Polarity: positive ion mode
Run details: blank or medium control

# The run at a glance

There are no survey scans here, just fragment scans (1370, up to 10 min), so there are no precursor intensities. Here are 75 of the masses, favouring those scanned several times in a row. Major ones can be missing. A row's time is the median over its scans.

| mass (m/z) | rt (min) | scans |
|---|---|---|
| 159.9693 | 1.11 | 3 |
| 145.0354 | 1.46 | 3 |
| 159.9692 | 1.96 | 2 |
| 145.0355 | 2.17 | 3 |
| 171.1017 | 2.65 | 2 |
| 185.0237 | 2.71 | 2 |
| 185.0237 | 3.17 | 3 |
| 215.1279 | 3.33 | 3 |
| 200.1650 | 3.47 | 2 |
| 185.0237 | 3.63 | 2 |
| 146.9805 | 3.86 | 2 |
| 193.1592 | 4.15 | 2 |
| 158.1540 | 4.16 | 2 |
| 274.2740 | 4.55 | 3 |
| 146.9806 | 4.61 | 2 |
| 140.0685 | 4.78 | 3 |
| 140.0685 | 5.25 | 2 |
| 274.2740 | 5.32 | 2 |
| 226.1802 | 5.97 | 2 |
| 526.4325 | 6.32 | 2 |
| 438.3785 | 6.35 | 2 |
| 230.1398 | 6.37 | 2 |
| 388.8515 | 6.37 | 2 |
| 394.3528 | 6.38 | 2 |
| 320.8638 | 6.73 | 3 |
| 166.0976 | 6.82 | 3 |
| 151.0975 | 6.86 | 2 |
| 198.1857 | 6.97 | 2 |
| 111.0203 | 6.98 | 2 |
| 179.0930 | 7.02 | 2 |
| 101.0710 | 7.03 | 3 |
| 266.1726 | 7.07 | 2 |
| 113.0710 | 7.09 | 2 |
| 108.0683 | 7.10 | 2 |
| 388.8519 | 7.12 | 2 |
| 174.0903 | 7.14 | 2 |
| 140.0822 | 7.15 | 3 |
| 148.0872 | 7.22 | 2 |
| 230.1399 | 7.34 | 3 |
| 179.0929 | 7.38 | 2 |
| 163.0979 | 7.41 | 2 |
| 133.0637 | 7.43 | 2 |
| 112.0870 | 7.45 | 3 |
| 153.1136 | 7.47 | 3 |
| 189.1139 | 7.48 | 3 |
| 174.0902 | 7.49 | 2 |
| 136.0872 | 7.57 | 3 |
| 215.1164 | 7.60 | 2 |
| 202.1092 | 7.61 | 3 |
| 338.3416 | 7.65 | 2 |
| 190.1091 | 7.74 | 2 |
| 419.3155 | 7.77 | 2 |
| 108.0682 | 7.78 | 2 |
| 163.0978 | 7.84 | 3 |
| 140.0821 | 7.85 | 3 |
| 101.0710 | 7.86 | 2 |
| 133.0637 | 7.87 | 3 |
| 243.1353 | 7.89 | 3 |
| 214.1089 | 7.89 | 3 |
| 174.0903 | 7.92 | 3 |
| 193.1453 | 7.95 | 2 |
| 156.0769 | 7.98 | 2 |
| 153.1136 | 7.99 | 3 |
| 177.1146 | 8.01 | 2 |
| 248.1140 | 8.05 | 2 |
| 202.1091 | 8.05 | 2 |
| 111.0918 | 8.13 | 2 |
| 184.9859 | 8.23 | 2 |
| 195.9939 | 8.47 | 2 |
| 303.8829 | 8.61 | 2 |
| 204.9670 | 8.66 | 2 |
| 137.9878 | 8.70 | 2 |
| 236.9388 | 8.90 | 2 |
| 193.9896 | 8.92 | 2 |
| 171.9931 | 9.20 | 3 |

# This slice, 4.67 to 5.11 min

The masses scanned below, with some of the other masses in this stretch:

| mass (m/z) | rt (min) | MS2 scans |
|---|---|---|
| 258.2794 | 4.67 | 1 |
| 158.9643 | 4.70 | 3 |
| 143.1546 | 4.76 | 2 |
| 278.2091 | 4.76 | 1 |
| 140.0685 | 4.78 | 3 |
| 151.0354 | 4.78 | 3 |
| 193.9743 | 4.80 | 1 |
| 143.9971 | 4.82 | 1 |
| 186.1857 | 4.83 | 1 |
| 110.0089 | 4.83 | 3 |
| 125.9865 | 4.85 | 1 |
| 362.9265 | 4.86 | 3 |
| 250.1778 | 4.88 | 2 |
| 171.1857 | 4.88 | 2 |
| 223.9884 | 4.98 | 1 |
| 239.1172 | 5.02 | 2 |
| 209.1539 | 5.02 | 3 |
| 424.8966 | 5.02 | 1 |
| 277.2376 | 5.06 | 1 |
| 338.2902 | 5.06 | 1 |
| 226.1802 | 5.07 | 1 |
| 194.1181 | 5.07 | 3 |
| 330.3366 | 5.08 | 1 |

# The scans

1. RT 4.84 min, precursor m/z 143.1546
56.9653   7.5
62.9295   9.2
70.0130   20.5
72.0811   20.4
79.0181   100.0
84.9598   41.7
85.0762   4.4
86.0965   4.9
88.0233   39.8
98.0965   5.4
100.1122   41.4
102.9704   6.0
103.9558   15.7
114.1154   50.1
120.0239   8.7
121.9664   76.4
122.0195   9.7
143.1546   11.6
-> Likely formula C8H18N2 ([M+H]+, ion C8H19N2+). Much of the strong signal is not assigned to this ion.

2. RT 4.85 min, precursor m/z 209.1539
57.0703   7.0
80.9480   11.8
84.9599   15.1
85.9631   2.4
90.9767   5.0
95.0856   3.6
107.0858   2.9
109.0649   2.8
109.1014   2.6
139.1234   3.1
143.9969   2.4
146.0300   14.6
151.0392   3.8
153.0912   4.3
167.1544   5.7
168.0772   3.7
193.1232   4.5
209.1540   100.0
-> Ion formula C13H21O2+; adduct and structure open. A better scan would help confirm this.

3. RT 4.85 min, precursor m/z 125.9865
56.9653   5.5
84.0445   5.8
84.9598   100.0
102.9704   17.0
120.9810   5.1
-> Probably not a sample metabolite as such: calcium adduct ion, CaC3H4NO2+.

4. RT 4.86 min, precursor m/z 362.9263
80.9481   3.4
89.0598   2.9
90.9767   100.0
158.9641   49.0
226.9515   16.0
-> Reads as salt cluster ion.

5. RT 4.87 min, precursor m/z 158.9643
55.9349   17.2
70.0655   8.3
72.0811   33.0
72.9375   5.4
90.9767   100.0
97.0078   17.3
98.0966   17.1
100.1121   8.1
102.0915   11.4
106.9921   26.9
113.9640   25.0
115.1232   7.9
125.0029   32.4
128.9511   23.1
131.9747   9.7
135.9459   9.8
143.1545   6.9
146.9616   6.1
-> No confident formula. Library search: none.

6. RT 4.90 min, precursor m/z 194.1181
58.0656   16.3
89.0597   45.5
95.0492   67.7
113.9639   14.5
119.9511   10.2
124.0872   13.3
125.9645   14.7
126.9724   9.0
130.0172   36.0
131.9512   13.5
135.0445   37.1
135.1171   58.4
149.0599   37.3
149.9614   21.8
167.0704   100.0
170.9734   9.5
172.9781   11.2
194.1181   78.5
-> Best ion formula, uncertain: C11H16NO2+. This spectrum alone may not be enough to confirm it.
Peak assignments: 194.1181 = precursor; 149.0599 = C9H9O2+ (loss of C2H7N); 135.1171 = C10H15+ (loss of CHNO2); 135.0445 = C8H7O2+ (loss of C3H9N); 95.0492 = C6H7O+ (loss of C5H9NO); 58.0656 = C3H8N+ (loss of C8H8O2)

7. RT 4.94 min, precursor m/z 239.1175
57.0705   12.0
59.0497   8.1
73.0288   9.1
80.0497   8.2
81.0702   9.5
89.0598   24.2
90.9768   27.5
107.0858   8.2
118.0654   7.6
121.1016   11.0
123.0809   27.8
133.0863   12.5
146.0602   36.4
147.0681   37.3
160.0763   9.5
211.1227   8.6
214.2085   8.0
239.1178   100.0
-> Best ion formula, uncertain: C15H15N2O+. A better scan would help confirm this.
Peak assignments: 239.1178 = precursor; 211.1227 = C14H15N2+ (loss of CO); 160.0763 = C10H10NO+ (loss of C5H5N); 147.0681 = C9H9NO+•; 146.0602 = C9H8NO+ (loss of C6H7N); 123.0809 = C8H11O+ (loss of C7H4N2); 118.0654 = C8H8N+ (loss of C7H7NO); 107.0858 = C8H11+ (loss of C7H4N2O); 81.0702 = C6H9+ (loss of C9H6N2O); 80.0497 = C5H6N+ (loss of C10H9NO); 59.0497 = C3H7O+ (loss of C12H8N2); 57.0705 = C4H9+ (loss of C11H6N2O)

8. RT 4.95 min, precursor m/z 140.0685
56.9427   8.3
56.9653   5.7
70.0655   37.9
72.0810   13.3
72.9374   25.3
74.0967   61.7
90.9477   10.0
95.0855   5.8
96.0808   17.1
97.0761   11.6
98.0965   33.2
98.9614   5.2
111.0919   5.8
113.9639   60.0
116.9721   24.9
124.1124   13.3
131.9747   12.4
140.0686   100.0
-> Low-mass fragments fit 72.0810 C4H10N+, 70.0655 C4H8N+. Possible markers: 70.0655 (proline immonium). No confident formula. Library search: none.

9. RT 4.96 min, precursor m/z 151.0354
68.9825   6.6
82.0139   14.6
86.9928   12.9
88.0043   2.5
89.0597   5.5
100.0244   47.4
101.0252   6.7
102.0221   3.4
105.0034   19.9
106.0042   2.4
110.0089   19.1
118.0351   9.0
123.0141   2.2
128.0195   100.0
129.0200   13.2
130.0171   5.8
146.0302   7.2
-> Probably not a sample metabolite as such: magnesium adduct ion, MgC5H7N2O2+.

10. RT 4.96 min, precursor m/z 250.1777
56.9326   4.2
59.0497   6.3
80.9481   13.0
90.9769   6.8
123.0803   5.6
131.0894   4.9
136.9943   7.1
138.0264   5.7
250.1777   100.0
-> Ion formula C13H25NNaO2+; adduct and structure open. Another ion of the same compound would help confirm this.

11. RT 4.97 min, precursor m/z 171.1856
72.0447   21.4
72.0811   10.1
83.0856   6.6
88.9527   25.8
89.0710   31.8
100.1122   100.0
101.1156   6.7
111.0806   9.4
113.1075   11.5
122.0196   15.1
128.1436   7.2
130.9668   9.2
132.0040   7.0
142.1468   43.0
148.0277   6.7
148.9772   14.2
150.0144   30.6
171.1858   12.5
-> Likely formula C10H22N2 ([M+H]+, ion C10H23N2+).
Peak assignments: 171.1858 = precursor; 128.1436 = C8H18N+ (loss of C2H5N); 113.1075 = C6H13N2+ (loss of C4H10); 100.1122 = C6H14N+ (loss of C4H9N); 83.0856 = C6H11+ (loss of C4H12N2); 72.0811 = C4H10N+ (loss of C6H13N)

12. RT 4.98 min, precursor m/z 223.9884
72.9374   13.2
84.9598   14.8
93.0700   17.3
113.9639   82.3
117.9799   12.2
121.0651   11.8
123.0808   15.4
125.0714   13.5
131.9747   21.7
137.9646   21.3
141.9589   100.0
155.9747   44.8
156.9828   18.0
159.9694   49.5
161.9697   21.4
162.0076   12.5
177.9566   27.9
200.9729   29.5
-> Reads as inorganic or metal-containing ion.

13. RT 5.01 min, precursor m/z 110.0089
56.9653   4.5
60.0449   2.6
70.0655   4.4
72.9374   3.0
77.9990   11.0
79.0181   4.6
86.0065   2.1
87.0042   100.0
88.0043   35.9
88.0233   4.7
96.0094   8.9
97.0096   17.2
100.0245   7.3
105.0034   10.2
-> Probably not a sample metabolite as such: magnesium adduct ion, MgC3H4NO2+.

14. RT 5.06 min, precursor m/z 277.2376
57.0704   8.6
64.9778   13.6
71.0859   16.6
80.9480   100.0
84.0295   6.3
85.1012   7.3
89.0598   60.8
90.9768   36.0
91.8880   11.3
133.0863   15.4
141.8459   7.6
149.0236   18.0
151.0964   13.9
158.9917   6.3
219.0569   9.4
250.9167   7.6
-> Ion formula C15H33O4+; adduct and structure open. Much of the strong signal is not assigned to this ion.

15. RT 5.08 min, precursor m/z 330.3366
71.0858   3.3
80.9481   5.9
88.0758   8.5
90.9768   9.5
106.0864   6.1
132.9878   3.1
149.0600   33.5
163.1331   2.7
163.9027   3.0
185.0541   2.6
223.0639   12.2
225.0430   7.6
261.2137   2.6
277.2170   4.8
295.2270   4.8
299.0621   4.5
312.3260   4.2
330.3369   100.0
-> Ion formula C20H44NO2+; adduct and structure open.

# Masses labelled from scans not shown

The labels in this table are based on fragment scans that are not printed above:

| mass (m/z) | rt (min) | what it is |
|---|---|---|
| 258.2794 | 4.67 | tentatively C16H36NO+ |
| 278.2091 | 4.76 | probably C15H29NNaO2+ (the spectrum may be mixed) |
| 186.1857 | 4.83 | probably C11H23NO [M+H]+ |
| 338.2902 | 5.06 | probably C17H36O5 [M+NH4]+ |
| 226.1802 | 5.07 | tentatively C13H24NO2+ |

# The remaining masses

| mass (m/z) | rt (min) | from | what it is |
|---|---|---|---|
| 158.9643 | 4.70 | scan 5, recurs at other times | unknown (perhaps background, or a peak's tail) |
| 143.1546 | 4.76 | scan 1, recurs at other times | probably C8H18N2 [M+H]+ (the spectrum may be mixed) (perhaps background, or a peak's tail) |
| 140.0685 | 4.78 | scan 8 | unknown |
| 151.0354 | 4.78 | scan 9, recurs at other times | probably a magnesium adduct ion (perhaps background, or a peak's tail) |
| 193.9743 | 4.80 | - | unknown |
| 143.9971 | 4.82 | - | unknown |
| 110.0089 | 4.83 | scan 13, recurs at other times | probably a magnesium adduct ion (perhaps background, or a peak's tail) |
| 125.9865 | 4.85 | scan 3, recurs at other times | probably a calcium adduct ion (perhaps background, or a peak's tail) |
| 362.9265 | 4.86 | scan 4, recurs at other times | probably a salt cluster ion (perhaps background, or a peak's tail) |
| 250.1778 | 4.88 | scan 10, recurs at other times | probably C13H25NNaO2+ (perhaps background, or a peak's tail) |
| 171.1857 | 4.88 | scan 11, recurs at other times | probably C10H22N2 [M+H]+ (perhaps background, or a peak's tail) |
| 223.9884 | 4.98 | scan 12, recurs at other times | probably an inorganic or metal-containing ion (perhaps background, or a peak's tail) |
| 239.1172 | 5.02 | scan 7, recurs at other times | tentatively C15H15N2O+ (perhaps background, or a peak's tail) |
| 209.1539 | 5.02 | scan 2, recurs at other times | probably C13H21O2+ (perhaps background, or a peak's tail) |
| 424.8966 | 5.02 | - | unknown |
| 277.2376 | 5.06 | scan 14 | probably C15H33O4+ (the spectrum may be mixed) |
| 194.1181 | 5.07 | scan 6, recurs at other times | tentatively C11H16NO2+ (perhaps background, or a peak's tail) |
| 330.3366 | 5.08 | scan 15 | probably C20H44NO2+ |